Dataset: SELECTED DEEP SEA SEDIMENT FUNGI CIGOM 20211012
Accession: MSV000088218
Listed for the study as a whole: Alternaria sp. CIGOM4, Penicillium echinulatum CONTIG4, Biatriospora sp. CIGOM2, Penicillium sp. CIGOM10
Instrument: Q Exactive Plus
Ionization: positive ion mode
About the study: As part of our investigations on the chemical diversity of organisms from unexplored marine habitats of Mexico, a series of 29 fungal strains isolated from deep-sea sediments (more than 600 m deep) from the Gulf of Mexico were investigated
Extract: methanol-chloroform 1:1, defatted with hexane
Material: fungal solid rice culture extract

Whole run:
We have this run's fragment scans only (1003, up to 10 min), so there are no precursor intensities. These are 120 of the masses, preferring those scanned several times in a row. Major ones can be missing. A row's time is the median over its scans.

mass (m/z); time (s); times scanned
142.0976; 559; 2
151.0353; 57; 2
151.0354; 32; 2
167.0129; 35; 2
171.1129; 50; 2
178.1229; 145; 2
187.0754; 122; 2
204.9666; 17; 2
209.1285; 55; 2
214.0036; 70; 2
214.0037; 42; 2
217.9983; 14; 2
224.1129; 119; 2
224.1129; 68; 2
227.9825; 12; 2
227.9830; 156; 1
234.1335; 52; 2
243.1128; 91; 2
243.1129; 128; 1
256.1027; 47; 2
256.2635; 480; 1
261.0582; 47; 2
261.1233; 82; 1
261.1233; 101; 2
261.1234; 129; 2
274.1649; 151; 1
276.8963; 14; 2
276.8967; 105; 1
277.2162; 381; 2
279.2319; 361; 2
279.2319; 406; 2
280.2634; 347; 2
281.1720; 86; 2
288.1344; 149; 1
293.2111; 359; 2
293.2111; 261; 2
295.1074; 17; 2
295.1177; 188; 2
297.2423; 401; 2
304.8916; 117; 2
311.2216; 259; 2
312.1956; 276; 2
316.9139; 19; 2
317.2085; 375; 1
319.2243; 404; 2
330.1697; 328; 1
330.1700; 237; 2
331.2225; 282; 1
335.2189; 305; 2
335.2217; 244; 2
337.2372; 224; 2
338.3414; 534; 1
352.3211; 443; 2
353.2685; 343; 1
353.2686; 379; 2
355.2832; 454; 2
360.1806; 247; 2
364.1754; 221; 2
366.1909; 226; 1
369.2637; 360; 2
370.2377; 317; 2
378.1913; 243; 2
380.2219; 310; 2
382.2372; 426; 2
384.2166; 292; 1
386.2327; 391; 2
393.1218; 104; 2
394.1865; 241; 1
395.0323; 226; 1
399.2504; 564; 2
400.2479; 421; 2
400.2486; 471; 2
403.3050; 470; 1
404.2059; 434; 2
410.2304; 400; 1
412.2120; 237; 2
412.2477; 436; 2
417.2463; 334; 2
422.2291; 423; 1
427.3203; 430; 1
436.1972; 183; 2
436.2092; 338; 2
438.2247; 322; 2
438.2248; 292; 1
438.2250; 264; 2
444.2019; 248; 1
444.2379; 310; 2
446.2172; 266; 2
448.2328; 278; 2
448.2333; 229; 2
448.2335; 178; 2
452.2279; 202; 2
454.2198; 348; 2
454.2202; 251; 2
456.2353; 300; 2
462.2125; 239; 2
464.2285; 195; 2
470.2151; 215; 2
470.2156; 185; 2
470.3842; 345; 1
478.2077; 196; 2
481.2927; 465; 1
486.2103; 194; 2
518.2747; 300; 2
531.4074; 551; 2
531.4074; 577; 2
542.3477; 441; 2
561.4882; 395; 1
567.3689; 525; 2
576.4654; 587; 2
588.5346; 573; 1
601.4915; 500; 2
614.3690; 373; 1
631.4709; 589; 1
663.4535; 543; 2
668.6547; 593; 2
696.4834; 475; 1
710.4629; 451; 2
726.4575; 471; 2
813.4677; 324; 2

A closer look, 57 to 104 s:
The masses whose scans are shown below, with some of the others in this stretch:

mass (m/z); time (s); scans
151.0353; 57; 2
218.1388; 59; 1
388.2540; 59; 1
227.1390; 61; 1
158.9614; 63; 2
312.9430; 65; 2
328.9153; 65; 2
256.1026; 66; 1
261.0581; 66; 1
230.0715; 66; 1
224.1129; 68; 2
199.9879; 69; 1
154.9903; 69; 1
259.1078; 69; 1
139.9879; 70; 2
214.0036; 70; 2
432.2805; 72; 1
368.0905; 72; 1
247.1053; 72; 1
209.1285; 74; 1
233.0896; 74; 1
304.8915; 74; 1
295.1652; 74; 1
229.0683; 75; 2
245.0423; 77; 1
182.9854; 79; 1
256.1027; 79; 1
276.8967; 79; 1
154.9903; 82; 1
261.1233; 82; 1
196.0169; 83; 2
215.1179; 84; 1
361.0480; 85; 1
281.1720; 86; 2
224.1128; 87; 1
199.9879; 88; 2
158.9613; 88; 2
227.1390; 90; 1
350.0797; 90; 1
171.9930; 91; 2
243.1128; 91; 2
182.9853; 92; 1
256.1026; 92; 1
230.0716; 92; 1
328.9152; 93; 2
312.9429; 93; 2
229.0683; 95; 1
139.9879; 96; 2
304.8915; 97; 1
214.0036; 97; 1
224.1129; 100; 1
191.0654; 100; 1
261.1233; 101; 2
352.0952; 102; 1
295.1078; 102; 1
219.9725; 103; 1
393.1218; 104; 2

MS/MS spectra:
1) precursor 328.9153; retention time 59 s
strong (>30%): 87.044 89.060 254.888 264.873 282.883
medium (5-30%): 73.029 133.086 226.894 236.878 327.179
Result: Likely inorganic or metal-containing ion.

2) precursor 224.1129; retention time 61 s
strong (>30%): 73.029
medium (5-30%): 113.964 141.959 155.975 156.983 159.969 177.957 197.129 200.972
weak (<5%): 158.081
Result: Ion C8H18NO6+, likely [M+NH4]+ of C8H14O6; structure open.
Peak formulas, by exact mass:
- m/z 73.029 C3H5O2+ loss of C5H13NO4
Candidates for C8H14O6 [M+NH4]+, with the chance of each:
- 2-[2-(2-formyloxyethoxy)ethoxy]ethyl formate, O=COCCOCCOCCOC=O 0.18
- 2-[2-(1,3-dioxolan-2-yloxy)ethoxy]-1,3-dioxolane, C1COC(OCCOC2OCCO2)O1 0.07
- none of these 0.75

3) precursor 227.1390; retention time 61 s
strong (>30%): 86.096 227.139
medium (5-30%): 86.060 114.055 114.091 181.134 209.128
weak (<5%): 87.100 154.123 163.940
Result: Ion C11H19N2O3+, likely [M+H]+ of C11H18N2O3; structure open.
Peak formulas, by exact mass:
- m/z 86.060 C4H8NO+ loss of C7H11NO2
- m/z 86.096 C5H12N+ loss of C6H7NO3
- m/z 114.055 C5H8NO2+ loss of C6H11NO
- m/z 114.091 C6H12NO+ loss of C5H7NO2
- m/z 154.123 C9H16NO+ loss of C2H3NO2
- m/z 181.134 C10H17N2O+ loss of CH2O2
- m/z 209.128 C11H17N2O2+ loss of H2O
- m/z 227.139 precursor
Candidates for C11H18N2O3 [M+H]+, with the chance of each:
- cyclo(L-Leu-L-4-Hyp), CC(C)CC1NC(=O)C2CC(O)CN2C1=O 0.15
- CC(C)CC1NC(=O)C2C(O)CCN2C1=O 0.11
- CCC(C)C1NC(=O)C2CC(O)CN2C1=O 0.06
- CCC(C)C1NC(=O)C2C(O)CCN2C1=O 0.04
- CC(C)CC1N=C(O)C2CCC(O)N2C1=O 0.03
- none of these 0.61

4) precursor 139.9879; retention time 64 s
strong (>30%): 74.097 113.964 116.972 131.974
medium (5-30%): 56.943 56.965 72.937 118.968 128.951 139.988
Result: Likely inorganic or metal-containing ion.

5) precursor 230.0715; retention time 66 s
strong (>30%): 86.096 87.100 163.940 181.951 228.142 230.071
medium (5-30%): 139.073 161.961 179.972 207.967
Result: No annotation.

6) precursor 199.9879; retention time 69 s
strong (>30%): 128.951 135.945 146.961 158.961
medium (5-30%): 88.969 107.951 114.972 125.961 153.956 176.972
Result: Likely inorganic or metal-containing ion.

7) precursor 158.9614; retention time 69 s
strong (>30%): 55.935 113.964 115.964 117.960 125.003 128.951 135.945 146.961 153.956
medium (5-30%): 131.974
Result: Likely salt cluster ion.

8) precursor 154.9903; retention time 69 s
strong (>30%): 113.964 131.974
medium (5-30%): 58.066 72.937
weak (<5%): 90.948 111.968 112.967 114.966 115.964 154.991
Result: Likely inorganic or metal-containing ion.

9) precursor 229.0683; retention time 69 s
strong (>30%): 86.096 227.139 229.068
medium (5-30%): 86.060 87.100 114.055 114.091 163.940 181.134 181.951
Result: Small ions: 86.060 C4H8NO+.

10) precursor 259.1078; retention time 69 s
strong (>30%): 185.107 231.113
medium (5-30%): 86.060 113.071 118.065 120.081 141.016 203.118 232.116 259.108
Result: Composition C14H15N2O3+; not identified further.
Peak formulas, by exact mass:
- m/z 86.060 C4H8NO+ loss of C10H7NO2
- m/z 113.071 C5H9N2O+ loss of C9H6O2
- m/z 118.065 C8H8N+ loss of C6H7NO3
- m/z 120.081 C8H10N+ loss of C6H5NO3
- m/z 185.107 C12H13N2+ loss of C2H2O3
- m/z 203.118 C12H15N2O+ loss of C2O2
- m/z 231.113 C13H15N2O2+ loss of CO
- m/z 259.108 precursor
Candidates for C14H14N2O3 [M+H]+, with the chance of each:
- O=C1NC(=Cc2ccccc2)C(=O)N2CC(O)CC12 (in silico) 0.19
- O=C1C(=Cc2ccccc2)NC(=O)C2(O)CCCN12 0.04
- none of these 0.77

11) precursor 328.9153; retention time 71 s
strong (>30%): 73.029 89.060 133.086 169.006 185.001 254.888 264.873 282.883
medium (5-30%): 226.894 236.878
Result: Likely inorganic or metal-containing ion.

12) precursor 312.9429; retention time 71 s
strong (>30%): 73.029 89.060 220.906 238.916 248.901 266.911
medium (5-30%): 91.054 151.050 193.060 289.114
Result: Likely inorganic or metal-containing ion.

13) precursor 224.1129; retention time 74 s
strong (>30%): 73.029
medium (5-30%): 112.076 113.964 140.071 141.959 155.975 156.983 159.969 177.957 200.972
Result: Ion C8H18NO6+, likely [M+NH4]+ of C8H14O6; structure open.
Peak formulas, by exact mass:
- m/z 73.029 C3H5O2+ loss of C5H13NO4
Candidates for C8H14O6 [M+NH4]+, with the chance of each:
- 2-[2-(2-formyloxyethoxy)ethoxy]ethyl formate, O=COCCOCCOCCOC=O 0.18
- 2-[2-(1,3-dioxolan-2-yloxy)ethoxy]-1,3-dioxolane, C1COC(OCCOC2OCCO2)O1 0.07
- none of these 0.75

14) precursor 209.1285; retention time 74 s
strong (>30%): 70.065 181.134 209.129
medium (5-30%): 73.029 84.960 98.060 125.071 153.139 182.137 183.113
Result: Composition C11H17N2O2+; not identified further.
Peak formulas, by exact mass:
- m/z 70.065 C4H8N+ loss of C7H9NO2
- m/z 73.029 C3H5O2+ loss of C8H12N2
- m/z 98.060 C5H8NO+ loss of C6H9NO
- m/z 125.071 C6H9N2O+ loss of C5H8O
- m/z 153.139 C9H17N2+ loss of C2O2
- m/z 181.134 C10H17N2O+ loss of CO
- m/z 183.113 C9H15N2O2+ loss of C2H2
- m/z 209.129 precursor

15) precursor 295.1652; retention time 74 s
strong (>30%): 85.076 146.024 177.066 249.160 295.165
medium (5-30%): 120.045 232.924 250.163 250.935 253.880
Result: Ion C15H23N2O4+, likely [M+H]+ of C15H22N2O4; structure open.
Peak formulas, by exact mass:
- m/z 85.076 C4H9N2+
- m/z 120.045 C7H6NO+ loss of C8H17NO3
- m/z 177.066 C9H9N2O2+ loss of C6H14O2
- m/z 249.160 C14H21N2O2+ loss of CH2O2
- m/z 295.165 precursor

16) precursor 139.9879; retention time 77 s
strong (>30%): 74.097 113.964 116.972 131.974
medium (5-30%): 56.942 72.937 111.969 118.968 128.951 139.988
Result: Likely inorganic or metal-containing ion.

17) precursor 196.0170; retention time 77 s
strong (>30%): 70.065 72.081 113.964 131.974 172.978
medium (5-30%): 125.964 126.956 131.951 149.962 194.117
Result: Likely inorganic or metal-containing ion.

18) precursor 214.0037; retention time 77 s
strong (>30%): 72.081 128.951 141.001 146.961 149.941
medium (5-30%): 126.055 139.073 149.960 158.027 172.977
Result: Likely inorganic or metal-containing ion.

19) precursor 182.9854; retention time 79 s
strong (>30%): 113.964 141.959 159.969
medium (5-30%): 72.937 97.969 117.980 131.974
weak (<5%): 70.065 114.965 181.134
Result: Likely inorganic or metal-containing ion.

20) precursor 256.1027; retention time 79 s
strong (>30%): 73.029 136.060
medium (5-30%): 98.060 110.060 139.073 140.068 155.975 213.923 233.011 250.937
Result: Ion formula probably C8H18NO8+.
Peak formulas, by exact mass:
- m/z 73.029 C3H5O2+ loss of C5H13NO6

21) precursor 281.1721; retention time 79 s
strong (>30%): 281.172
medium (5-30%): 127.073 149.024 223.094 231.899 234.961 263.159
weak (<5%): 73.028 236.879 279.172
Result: Ion formula probably C14H26NaO4+. The call may need more than this one scan.

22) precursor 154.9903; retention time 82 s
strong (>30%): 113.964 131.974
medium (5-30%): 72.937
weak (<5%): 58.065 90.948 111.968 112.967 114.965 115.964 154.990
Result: Likely inorganic or metal-containing ion.

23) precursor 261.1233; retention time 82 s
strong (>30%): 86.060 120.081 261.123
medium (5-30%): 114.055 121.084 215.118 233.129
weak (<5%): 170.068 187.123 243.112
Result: [M+H]+ of C14H16N2O3; probably cyclo(-L-Phe-D-6-Hyp), O=C1C(Cc2ccccc2)N=C(O)C2(O)CCCN12 or a near isomer.
Peak formulas, by exact mass:
- m/z 86.060 C4H8NO+ loss of C10H9NO2
- m/z 114.055 C5H8NO2+ loss of C9H9NO
- m/z 120.081 C8H10N+ loss of C6H7NO3
- m/z 215.118 C13H15N2O+ loss of CH2O2
- m/z 233.129 C13H17N2O2+ loss of CO
- m/z 261.123 precursor

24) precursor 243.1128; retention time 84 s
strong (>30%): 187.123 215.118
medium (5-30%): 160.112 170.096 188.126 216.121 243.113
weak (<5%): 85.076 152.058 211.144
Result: Composition C14H15N2O2+; not identified further. This ion alone may not settle the call.
Peak formulas, by exact mass:
- m/z 160.112 C11H14N+ loss of C3HNO2
- m/z 170.096 C12H12N+ loss of C2H3NO2
- m/z 187.123 C12H15N2+ loss of C2O2
- m/z 215.118 C13H15N2O+ loss of CO
- m/z 243.113 precursor

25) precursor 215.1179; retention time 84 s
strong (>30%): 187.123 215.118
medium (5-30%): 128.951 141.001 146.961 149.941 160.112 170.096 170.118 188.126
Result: Ion C13H15N2O+, likely [M+H]+ of C13H14N2O; structure open.
Peak formulas, by exact mass:
- m/z 160.112 C11H14N+ loss of C2HNO
- m/z 170.096 C12H12N+ loss of CH3NO
- m/z 187.123 C12H15N2+ loss of CO
- m/z 215.118 precursor

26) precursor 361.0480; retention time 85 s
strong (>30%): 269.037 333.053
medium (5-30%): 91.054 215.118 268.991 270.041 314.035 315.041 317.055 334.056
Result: Precursor loses CO to 333.053. Small ions: 91.054 C7H7+. Tentative formulas, best first: C18H14ClO6+ 0.24.

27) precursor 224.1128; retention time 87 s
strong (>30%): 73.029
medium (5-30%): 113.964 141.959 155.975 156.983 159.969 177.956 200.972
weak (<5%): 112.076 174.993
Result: Ion C8H18NO6+, likely [M+NH4]+ of C8H14O6; structure open.
Peak formulas, by exact mass:
- m/z 73.029 C3H5O2+ loss of C5H13NO4
Candidates for C8H14O6 [M+NH4]+, with the chance of each:
- 2-[2-(2-formyloxyethoxy)ethoxy]ethyl formate, O=COCCOCCOCCOC=O 0.18
- 2-[2-(1,3-dioxolan-2-yloxy)ethoxy]-1,3-dioxolane, C1COC(OCCOC2OCCO2)O1 0.07
- none of these 0.75

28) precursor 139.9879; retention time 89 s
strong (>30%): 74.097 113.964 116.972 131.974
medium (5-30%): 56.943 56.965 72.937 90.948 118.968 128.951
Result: Likely inorganic or metal-containing ion.

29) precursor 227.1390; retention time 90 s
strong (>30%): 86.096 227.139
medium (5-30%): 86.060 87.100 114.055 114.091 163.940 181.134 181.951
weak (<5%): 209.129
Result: Ion C11H19N2O3+, likely [M+H]+ of C11H18N2O3; structure open.
Peak formulas, by exact mass:
- m/z 86.060 C4H8NO+ loss of C7H11NO2
- m/z 86.096 C5H12N+ loss of C6H7NO3
- m/z 114.055 C5H8NO2+ loss of C6H11NO
- m/z 114.091 C6H12NO+ loss of C5H7NO2
- m/z 181.134 C10H17N2O+ loss of CH2O2
- m/z 209.129 C11H17N2O2+ loss of H2O
- m/z 227.139 precursor
Candidates for C11H18N2O3 [M+H]+, with the chance of each:
- cyclo(L-Leu-L-4-Hyp), CC(C)CC1NC(=O)C2CC(O)CN2C1=O 0.15
- CC(C)CC1NC(=O)C2C(O)CCN2C1=O 0.11
- CCC(C)C1NC(=O)C2CC(O)CN2C1=O 0.06
- CCC(C)C1NC(=O)C2C(O)CCN2C1=O 0.04
- CC(C)CC1N=C(O)C2CCC(O)N2C1=O 0.03
- none of these 0.61

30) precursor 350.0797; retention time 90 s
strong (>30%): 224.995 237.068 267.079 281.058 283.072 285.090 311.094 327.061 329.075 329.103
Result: Not annotated.

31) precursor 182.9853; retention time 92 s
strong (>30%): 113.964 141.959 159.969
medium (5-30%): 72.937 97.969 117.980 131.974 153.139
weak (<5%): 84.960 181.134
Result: Likely inorganic or metal-containing ion.

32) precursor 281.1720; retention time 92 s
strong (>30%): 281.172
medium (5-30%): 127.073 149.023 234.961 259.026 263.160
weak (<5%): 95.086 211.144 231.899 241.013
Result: Small ions: 95.086 C7H11+.

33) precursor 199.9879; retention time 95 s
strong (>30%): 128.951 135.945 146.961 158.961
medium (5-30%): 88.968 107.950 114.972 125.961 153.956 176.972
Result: Likely inorganic or metal-containing ion.

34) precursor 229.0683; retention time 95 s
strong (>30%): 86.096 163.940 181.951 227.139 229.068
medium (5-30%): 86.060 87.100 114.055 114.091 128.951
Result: Small ions: 86.060 C4H8NO+.

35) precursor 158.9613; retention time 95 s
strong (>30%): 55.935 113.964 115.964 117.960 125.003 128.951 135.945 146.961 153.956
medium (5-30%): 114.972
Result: Likely salt cluster ion.

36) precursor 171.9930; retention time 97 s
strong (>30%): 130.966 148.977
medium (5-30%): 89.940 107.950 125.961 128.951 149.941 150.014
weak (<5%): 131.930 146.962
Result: Likely inorganic or metal-containing ion.

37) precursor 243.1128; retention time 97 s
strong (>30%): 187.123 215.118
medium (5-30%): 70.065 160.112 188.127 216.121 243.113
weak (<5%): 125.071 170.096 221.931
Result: Ion C14H15N2O2+, likely [M+H]+ of C14H14N2O2; structure open.
Peak formulas, by exact mass:
- m/z 70.065 C4H8N+ loss of C10H7NO2
- m/z 160.112 C11H14N+ loss of C3HNO2
- m/z 170.096 C12H12N+ loss of C2H3NO2
- m/z 187.123 C12H15N2+ loss of C2O2
- m/z 215.118 C13H15N2O+ loss of CO
- m/z 243.113 precursor
Candidates, with the chance of each:
- O=C1NC(=Cc2ccccc2)C(=O)N2CCCC12 as [M+H]+ 0.41
- cyclo(-L-Phe-D-6-Hyp), O=C1C(Cc2ccccc2)N=C(O)C2(O)CCCN12 as [M+H-H2O]+ 0.10
- O=C1NC(C(O)c2ccccc2)C(=O)N2CCCC12 as [M+H-H2O]+ 0.06
- Penicillatide B, O=C1NC(O)(Cc2ccccc2)C(=O)N2CCCC12 as [M+H-H2O]+ 0.04
- none of these 0.39

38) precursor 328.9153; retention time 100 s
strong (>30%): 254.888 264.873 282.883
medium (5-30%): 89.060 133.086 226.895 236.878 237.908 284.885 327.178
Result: Likely inorganic or metal-containing ion.

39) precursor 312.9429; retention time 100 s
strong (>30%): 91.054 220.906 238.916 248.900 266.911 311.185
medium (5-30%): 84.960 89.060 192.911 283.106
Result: Likely inorganic or metal-containing ion.

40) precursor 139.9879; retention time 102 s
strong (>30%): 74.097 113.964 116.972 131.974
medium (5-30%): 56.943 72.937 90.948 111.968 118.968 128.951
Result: Likely inorganic or metal-containing ion.

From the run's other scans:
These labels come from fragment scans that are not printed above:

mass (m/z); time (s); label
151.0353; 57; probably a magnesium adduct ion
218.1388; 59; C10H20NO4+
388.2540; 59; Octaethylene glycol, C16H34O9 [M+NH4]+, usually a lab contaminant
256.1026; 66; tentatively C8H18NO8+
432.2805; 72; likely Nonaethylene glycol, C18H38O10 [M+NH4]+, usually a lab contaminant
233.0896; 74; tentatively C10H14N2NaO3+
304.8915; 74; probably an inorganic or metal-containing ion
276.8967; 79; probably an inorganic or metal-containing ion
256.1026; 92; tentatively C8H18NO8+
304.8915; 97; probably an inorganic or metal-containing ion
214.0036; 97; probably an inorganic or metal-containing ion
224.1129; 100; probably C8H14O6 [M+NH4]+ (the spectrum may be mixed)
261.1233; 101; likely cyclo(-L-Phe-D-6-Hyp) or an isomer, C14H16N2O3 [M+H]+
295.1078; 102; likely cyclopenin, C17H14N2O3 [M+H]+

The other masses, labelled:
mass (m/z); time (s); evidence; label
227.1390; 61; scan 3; probably C11H18N2O3 [M+H]+
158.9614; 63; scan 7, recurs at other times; probably a salt cluster ion (perhaps background, or a peak's tail)
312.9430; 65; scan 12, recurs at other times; probably an inorganic or metal-containing ion (perhaps background, or a peak's tail)
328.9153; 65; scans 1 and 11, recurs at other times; probably an inorganic or metal-containing ion (perhaps background, or a peak's tail)
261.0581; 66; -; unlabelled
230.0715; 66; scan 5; unlabelled
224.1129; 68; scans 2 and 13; probably C8H14O6 [M+NH4]+
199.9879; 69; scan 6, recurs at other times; probably an inorganic or metal-containing ion (perhaps background, or a peak's tail)
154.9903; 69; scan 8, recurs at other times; probably an inorganic or metal-containing ion (perhaps background, or a peak's tail)
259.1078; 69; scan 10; C14H15N2O3+
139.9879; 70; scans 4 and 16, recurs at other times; probably an inorganic or metal-containing ion (perhaps background, or a peak's tail)
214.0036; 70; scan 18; probably an inorganic or metal-containing ion
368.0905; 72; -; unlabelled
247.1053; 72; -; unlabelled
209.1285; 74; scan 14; C11H17N2O2+
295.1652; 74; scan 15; probably C15H22N2O4 [M+H]+
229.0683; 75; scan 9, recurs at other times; unlabelled (perhaps background, or a peak's tail)
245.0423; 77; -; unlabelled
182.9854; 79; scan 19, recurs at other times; probably an inorganic or metal-containing ion (perhaps background, or a peak's tail)
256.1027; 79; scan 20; tentatively C8H18NO8+
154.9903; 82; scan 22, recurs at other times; probably an inorganic or metal-containing ion (perhaps background, or a peak's tail)
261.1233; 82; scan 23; likely cyclo(-L-Phe-D-6-Hyp) or an isomer, C14H16N2O3 [M+H]+
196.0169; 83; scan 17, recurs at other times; probably an inorganic or metal-containing ion (perhaps background, or a peak's tail)
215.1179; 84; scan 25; probably C13H14N2O [M+H]+
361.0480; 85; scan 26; unlabelled
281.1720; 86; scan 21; tentatively C14H26NaO4+
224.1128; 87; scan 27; probably C8H14O6 [M+NH4]+
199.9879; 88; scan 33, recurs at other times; probably an inorganic or metal-containing ion (perhaps background, or a peak's tail)
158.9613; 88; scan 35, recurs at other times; probably a salt cluster ion (perhaps background, or a peak's tail)
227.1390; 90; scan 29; probably C11H18N2O3 [M+H]+
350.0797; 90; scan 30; unlabelled
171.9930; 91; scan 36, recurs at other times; probably an inorganic or metal-containing ion (perhaps background, or a peak's tail)
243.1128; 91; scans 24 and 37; probably C14H14N2O2 [M+H]+
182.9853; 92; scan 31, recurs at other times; probably an inorganic or metal-containing ion (perhaps background, or a peak's tail)
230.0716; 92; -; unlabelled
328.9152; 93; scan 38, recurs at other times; probably an inorganic or metal-containing ion (perhaps background, or a peak's tail)
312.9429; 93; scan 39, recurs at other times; probably an inorganic or metal-containing ion (perhaps background, or a peak's tail)
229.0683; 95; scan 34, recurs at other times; unlabelled (perhaps background, or a peak's tail)
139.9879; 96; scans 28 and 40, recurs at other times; probably an inorganic or metal-containing ion (perhaps background, or a peak's tail)
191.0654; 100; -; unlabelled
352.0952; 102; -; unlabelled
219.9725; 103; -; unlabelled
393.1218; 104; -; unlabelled